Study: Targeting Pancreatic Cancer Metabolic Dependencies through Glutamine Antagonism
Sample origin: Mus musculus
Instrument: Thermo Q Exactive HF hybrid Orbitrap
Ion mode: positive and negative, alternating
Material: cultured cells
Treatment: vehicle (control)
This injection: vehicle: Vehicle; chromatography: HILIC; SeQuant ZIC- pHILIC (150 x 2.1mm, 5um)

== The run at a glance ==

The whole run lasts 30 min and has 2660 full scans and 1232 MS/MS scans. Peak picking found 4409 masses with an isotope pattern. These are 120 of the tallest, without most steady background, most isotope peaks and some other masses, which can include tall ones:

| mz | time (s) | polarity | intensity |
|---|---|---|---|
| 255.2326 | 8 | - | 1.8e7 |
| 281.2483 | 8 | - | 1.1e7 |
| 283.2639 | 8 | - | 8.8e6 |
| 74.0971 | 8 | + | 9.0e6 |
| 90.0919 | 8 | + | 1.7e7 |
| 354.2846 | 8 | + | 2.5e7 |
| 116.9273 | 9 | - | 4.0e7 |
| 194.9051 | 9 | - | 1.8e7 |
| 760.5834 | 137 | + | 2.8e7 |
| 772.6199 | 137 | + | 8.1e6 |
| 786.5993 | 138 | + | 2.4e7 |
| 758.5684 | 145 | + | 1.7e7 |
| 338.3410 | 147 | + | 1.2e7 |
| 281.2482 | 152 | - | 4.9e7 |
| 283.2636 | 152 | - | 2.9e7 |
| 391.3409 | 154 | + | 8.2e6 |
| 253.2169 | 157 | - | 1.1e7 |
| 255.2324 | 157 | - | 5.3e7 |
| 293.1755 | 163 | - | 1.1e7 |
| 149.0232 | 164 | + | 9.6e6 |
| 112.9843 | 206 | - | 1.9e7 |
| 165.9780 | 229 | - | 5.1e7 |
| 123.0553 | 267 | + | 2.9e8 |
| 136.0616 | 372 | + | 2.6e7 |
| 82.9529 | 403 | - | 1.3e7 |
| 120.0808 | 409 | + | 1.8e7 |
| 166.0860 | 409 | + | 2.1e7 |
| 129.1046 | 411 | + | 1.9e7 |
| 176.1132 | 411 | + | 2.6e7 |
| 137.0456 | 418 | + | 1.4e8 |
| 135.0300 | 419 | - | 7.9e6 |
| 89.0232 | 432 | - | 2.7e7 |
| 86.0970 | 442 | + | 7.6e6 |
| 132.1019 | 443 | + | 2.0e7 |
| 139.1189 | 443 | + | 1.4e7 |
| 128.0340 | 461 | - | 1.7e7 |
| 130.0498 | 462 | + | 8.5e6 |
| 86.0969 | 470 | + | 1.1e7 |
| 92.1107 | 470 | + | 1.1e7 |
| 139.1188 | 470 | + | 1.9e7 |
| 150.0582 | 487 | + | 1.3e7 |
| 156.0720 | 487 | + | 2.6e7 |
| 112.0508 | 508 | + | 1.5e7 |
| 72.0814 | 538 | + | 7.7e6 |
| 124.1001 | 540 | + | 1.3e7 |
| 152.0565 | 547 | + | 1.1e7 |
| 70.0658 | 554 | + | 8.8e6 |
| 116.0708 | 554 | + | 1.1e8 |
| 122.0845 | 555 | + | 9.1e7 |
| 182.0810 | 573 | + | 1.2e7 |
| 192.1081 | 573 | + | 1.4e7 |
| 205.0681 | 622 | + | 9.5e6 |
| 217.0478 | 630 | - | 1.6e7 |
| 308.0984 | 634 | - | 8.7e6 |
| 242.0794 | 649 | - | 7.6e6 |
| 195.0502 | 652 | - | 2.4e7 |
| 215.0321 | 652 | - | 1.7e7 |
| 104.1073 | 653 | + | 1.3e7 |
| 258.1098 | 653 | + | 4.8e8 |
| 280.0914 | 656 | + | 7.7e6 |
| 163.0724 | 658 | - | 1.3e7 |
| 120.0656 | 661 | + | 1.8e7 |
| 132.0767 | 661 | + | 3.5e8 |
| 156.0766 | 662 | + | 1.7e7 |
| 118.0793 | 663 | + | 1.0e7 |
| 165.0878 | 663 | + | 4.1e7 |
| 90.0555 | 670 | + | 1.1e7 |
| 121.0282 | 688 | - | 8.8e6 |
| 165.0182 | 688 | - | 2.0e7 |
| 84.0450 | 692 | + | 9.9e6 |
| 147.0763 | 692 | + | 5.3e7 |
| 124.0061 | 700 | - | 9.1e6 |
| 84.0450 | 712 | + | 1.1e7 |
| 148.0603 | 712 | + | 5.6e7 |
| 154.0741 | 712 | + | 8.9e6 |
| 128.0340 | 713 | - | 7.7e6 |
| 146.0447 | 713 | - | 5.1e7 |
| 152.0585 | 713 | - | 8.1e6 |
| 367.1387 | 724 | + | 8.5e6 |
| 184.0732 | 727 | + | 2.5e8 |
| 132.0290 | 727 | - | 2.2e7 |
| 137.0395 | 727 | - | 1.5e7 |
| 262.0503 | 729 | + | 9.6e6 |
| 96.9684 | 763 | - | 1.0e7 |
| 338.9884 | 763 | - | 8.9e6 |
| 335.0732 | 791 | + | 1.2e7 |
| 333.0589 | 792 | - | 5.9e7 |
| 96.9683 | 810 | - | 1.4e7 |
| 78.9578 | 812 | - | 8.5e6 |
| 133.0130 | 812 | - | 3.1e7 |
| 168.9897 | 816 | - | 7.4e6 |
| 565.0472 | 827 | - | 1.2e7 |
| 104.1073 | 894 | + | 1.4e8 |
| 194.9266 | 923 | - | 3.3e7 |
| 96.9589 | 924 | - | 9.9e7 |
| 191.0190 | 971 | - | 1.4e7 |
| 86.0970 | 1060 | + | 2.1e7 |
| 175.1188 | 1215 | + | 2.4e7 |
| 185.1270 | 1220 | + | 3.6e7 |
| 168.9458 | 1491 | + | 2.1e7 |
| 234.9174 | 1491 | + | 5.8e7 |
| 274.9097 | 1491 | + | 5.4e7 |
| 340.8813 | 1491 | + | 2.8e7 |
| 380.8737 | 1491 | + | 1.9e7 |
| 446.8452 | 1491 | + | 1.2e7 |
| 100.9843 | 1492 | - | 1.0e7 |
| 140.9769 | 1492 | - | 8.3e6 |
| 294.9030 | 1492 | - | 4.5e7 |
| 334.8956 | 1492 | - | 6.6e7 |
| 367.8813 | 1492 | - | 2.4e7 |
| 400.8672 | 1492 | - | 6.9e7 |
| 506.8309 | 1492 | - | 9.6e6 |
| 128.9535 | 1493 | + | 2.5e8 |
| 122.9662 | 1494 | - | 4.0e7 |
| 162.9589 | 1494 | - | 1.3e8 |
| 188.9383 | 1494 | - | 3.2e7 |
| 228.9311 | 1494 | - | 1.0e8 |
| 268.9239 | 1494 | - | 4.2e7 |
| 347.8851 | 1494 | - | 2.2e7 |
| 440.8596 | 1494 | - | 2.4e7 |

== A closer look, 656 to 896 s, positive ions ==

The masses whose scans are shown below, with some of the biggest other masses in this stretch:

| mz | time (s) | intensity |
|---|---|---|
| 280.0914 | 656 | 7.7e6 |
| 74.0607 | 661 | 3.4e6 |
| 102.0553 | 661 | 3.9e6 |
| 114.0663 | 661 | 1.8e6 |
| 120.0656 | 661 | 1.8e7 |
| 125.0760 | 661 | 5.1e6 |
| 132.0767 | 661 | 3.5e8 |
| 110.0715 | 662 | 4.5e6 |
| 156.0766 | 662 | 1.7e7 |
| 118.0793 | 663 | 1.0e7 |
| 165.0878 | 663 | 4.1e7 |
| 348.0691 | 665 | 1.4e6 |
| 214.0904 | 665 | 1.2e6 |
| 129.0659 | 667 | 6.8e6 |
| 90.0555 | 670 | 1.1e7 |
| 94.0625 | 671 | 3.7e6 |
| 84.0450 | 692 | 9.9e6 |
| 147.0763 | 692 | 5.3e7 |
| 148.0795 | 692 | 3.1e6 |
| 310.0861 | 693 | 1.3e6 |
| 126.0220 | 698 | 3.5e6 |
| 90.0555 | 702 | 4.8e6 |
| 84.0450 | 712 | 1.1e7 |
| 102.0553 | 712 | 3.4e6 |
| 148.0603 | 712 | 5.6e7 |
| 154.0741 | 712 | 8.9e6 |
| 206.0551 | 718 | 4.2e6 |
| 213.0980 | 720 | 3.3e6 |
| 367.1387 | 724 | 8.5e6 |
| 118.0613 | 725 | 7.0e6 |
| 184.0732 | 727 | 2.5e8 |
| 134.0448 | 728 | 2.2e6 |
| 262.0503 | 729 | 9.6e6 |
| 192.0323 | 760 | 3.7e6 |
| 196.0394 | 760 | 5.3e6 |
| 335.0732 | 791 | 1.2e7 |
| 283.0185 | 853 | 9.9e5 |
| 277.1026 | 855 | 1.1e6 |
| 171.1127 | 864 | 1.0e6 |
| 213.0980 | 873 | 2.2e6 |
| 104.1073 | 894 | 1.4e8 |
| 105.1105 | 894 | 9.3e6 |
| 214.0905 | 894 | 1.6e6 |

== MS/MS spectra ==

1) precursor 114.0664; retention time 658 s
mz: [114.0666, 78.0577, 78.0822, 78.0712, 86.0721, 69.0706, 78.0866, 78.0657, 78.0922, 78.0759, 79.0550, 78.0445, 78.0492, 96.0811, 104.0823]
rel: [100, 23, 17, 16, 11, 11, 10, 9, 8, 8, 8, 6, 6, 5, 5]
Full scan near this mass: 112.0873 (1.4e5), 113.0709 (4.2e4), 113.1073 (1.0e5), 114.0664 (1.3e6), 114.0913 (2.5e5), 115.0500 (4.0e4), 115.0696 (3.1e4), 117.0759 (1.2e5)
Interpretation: Best ion formula, uncertain: C4H8N3O+. This spectrum alone may not be enough to confirm it.

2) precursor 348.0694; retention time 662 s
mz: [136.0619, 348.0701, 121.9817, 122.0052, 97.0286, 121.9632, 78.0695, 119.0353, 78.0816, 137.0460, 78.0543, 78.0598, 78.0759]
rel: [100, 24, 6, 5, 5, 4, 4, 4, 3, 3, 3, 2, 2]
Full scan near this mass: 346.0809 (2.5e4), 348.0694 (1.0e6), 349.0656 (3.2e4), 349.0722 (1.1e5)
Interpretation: Formula: undetermined. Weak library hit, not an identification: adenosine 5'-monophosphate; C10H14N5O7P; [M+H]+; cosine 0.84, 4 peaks.

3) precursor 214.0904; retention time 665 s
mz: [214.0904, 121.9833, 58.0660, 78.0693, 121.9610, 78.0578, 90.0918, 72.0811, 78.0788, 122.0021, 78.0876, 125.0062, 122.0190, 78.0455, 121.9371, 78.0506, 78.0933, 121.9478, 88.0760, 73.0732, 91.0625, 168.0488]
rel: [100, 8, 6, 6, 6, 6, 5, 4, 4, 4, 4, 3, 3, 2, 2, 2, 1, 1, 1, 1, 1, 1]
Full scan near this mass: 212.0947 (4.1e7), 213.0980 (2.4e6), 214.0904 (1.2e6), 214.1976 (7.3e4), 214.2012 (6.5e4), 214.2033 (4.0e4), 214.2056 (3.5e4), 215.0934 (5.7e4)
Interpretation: Neutral losses: C2H6O to 168.0488, C2H8NO4P to 73.0732. By mass alone: 90.0918 C4H12NO+, 88.0760 C4H10NO+, 72.0811 C4H10N+, 58.0660 C3H8N+. Formula: undetermined. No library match.

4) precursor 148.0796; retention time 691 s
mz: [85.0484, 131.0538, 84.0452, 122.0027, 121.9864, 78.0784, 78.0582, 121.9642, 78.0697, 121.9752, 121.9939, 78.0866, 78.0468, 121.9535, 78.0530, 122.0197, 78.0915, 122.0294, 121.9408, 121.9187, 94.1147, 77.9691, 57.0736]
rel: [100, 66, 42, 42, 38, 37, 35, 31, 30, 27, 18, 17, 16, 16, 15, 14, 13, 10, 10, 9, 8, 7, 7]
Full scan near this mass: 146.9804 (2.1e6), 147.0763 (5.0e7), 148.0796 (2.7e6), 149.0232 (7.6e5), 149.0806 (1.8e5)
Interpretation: Composition C5H11N2O3+; not identified further. What was isolated is the M+1 isotope of that ion.

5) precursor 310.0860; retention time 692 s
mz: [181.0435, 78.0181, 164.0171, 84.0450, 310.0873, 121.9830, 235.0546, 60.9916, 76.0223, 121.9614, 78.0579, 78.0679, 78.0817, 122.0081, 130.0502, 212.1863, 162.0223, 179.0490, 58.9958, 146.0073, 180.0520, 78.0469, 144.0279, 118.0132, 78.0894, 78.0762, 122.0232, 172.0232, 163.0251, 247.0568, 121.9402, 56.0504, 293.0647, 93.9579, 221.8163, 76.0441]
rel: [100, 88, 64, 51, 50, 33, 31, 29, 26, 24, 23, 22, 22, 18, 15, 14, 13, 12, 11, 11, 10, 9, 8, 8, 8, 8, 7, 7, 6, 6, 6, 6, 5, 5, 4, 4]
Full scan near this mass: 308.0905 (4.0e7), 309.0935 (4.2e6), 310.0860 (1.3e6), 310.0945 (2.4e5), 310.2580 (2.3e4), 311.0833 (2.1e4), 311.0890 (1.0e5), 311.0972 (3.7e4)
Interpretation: By mass alone: 130.0502 C5H8NO3+, 84.0450 C4H6NO+. Commonly read as 84.0450 (glutamate or glutamine fragment), though other structures fit. Formula: undetermined. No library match.

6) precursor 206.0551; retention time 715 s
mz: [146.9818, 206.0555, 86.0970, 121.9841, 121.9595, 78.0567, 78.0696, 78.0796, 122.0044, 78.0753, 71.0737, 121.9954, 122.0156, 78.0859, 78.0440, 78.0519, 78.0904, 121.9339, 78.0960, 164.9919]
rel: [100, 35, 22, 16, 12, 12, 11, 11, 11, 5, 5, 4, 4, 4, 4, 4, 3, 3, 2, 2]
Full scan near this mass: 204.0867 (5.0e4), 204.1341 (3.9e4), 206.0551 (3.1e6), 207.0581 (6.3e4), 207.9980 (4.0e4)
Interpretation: Tentatively Phosphocholine, C[N+](C)(C)CCOP(=O)([O-])O (C5H14NO4P, [M+Na]+). This scan alone may not settle the call. Confidence 0.60.
Annotated peaks: 86.0970: C5H12N+; 146.9818: C2H5NaO4P+; 206.0555: precursor
Chance of each structure for C5H14NO4P [M+Na]+: Phosphocholine, C[N+](C)(C)CCOP(=O)([O-])O, p=60%; something else, p=40%

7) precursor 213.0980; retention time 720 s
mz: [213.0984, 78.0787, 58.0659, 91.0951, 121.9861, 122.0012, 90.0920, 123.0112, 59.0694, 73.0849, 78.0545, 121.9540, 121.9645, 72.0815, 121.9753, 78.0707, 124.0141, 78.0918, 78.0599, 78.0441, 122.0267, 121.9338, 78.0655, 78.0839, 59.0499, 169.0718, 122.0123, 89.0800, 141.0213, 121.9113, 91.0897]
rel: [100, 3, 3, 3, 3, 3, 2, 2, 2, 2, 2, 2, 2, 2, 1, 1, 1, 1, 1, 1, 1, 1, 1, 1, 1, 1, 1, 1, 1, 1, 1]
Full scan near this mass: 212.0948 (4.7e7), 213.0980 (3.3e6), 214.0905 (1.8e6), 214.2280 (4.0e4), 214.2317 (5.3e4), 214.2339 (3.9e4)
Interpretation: Composition C7H18NO4S+; not identified further. What was isolated is the M+1 isotope of that ion.

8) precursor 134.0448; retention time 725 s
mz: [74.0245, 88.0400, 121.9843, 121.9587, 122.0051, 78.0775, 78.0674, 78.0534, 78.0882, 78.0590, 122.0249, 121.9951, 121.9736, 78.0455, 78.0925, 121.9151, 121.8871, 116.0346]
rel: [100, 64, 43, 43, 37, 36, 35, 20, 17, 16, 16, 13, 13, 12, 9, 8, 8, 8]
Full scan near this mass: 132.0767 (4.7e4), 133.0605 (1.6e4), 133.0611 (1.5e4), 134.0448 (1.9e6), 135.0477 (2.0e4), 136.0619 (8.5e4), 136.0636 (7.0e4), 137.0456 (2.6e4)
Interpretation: Tentatively Aspartic acid, NC(CC(=O)O)C(=O)O or a related isomer (C4H7NO4, [M+H]+). Much of the strong signal is not assigned to this ion.

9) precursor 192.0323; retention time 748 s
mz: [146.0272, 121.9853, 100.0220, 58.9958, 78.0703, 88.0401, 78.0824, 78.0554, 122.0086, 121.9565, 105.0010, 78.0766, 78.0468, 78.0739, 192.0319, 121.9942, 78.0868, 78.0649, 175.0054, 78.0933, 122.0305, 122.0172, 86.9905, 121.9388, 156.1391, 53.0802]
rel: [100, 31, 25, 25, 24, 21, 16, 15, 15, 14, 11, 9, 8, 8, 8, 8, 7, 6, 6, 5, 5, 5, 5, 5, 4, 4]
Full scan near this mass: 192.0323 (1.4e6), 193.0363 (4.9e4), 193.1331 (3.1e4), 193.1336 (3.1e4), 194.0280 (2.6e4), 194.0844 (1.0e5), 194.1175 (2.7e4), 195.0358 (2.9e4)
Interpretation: C6H10NO4S+; most likely C6H9NO4S as [M+H]+. No structure assigned. Confidence 0.88. Class: Carboxylic acids and derivatives. This scan alone may not settle the call.
Annotated peaks: 58.9958: C2H3S+; 78.0554: C2H8NO2+; 86.9905: C3H3OS+; 88.0401: C3H6NO2+; 100.0220: C4H6NS+; 105.0010: C3H5O2S+; 146.0272: C5H8NO2S+; 192.0319: precursor
Chance of each structure for C6H9NO4S [M+H]+: 2-methyl-1,3-thiazolidine-2,4-dicarboxylic acid, CC1(C(=O)O)NC(C(=O)O)CS1, p=28%; 2-(carboxymethyl)-1,3-thiazolidine-4-carboxylic acid, O=C(O)CC1NC(C(=O)O)CS1, p=9%; thiomorpholine-3,5-dicarboxylic acid, O=C(O)C1CSCC(C(=O)O)N1, p=5%; something else, p=58%

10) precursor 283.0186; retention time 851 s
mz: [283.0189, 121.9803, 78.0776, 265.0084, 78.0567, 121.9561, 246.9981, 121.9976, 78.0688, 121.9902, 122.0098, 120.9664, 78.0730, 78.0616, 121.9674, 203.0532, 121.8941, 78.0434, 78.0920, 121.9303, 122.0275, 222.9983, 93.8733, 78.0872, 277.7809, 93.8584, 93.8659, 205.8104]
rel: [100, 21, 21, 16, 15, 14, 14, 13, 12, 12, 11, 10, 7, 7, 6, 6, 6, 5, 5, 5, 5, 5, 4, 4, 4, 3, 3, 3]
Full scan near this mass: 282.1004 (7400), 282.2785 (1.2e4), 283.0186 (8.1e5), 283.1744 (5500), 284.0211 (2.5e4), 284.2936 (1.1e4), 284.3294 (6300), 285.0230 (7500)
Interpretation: Best ion formula, uncertain: C6H13NaO9P+.

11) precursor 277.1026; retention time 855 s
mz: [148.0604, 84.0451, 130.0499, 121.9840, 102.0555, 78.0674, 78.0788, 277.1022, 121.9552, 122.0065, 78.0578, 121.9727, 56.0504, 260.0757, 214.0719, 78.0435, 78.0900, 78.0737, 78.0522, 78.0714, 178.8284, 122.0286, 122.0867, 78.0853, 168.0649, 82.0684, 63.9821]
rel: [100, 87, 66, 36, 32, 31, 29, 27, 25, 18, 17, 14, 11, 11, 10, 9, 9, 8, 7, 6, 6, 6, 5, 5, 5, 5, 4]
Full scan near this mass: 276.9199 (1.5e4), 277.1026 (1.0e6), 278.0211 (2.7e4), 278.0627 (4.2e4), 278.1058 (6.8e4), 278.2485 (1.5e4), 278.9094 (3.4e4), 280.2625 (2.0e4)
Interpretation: Tentatively .gamma.-Glutamyl-L-glutamic Acid, NC(CCC(=O)NC(CCC(=O)O)C(=O)O)C(=O)O (C10H16N2O7, [M+H]+). Confidence 0.58. Class: Carboxylic acids and derivatives.
Annotated peaks: 56.0504: C3H6N+; 84.0451: C4H6NO+; 102.0555: C4H8NO2+; 130.0499: C5H8NO3+; 148.0604: C5H10NO4+; 214.0719: C9H12NO5+; 277.1022: precursor
Chance of each structure for C10H16N2O7 [M+H]+: .gamma.-Glutamyl-L-glutamic Acid, NC(CCC(=O)NC(CCC(=O)O)C(=O)O)C(=O)O, p=58%; Glu-glu, NC(CCC(=O)O)C(=O)NC(CCC(=O)O)C(=O)O, p=16%; something else, p=26%

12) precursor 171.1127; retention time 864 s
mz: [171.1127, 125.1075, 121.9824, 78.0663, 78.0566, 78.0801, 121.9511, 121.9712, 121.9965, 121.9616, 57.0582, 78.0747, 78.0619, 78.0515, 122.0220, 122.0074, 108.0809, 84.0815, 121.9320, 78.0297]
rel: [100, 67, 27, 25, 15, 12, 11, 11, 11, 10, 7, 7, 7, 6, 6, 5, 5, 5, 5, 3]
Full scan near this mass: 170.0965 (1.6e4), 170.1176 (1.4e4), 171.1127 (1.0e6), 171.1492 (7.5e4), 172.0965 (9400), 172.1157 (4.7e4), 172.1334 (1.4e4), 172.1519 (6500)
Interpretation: Composition C8H15N2O2+; not identified further.

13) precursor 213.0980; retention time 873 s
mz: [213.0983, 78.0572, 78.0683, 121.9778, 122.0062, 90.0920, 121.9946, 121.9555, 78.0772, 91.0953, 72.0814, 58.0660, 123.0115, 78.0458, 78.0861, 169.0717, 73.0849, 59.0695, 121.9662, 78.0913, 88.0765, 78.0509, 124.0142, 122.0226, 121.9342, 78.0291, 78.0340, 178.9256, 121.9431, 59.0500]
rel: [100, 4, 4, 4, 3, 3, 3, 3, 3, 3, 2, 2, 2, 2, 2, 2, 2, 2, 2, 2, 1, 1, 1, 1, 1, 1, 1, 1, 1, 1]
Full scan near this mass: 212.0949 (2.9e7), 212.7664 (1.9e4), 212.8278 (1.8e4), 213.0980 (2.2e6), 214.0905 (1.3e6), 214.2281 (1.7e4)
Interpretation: Composition C7H18NO4S+; not identified further. What was isolated is the M+1 isotope of that ion.

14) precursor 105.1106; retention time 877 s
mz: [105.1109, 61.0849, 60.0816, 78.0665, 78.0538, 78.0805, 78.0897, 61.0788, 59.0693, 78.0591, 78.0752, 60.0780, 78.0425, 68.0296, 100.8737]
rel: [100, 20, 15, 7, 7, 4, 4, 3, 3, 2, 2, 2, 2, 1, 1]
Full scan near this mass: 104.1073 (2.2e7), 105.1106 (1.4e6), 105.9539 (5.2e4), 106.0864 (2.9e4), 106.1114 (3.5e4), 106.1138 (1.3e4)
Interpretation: Neutral losses: C2H6O to 59.0693. Formula: undetermined. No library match.

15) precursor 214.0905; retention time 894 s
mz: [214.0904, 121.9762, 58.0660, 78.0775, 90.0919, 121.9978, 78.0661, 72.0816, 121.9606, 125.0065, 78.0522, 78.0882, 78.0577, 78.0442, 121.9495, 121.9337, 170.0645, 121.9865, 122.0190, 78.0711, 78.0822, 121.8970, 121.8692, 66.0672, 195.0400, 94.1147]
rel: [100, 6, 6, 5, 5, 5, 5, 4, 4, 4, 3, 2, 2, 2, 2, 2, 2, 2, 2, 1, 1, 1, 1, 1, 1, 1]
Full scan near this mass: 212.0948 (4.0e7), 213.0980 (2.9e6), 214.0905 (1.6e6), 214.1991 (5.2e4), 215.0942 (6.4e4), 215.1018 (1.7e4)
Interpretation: By mass alone: 90.0919 C4H12NO+, 72.0816 C4H10N+. Formula: undetermined. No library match.

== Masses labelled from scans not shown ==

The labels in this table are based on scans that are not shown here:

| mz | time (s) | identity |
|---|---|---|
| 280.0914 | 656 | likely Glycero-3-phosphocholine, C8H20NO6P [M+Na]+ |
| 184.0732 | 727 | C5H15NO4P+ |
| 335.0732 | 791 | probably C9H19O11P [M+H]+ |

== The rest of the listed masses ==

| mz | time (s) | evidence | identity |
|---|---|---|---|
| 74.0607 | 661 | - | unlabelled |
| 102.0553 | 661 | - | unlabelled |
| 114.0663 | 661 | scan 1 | tentatively C4H8N3O+ |
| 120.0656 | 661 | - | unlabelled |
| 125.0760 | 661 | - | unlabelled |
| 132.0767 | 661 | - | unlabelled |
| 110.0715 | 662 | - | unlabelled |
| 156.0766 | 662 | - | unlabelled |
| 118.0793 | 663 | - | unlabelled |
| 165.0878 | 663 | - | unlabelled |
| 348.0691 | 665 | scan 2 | unlabelled |
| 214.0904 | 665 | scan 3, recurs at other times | unlabelled (perhaps background, or a peak's tail) |
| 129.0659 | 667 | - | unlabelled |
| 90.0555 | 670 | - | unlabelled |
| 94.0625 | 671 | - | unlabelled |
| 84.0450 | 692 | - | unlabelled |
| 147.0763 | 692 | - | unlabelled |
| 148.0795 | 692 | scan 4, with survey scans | probably an isotope peak of 147.0763 |
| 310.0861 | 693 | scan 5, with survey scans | probably an isotope peak of 308.0905 |
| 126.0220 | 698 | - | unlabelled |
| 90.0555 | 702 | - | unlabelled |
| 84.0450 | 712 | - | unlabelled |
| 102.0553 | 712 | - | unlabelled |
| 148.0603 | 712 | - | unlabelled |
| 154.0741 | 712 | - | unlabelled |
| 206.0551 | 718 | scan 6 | tentatively Phosphocholine, C5H14NO4P [M+Na]+ |
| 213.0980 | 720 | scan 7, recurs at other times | perhaps an isotope peak of C7H18NO4S+ (perhaps background, or a peak's tail) |
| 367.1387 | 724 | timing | probably [2M+H]+ of the molecule that gives 206.0551 (tentatively Phosphocholine) |
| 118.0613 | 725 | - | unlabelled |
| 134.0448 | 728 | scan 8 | tentatively Aspartic acid or an isomer, C4H7NO4 [M+H]+ (the spectrum may be mixed) |
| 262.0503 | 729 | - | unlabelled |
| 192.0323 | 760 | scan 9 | probably C6H9NO4S [M+H]+ |
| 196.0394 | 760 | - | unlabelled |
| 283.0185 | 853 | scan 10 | tentatively C6H13NaO9P+ |
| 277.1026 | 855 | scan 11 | tentatively .gamma.-Glutamyl-L-glutamic Acid, C10H16N2O7 [M+H]+ |
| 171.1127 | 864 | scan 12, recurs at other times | probably C8H15N2O2+ (perhaps background, or a peak's tail) |
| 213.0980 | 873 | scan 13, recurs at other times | perhaps an isotope peak of C7H18NO4S+ (perhaps background, or a peak's tail) |
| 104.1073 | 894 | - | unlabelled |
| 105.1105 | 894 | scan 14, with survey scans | probably an isotope peak of 104.1073 |
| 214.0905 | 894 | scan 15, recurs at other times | unlabelled (perhaps background, or a peak's tail) |

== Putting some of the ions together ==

- At 718 s, 2 masses probably come from one molecule, tentatively Phosphocholine (C5H14NO4P): 206.0551 [M+Na]+ and 367.1387 [2M+H]+.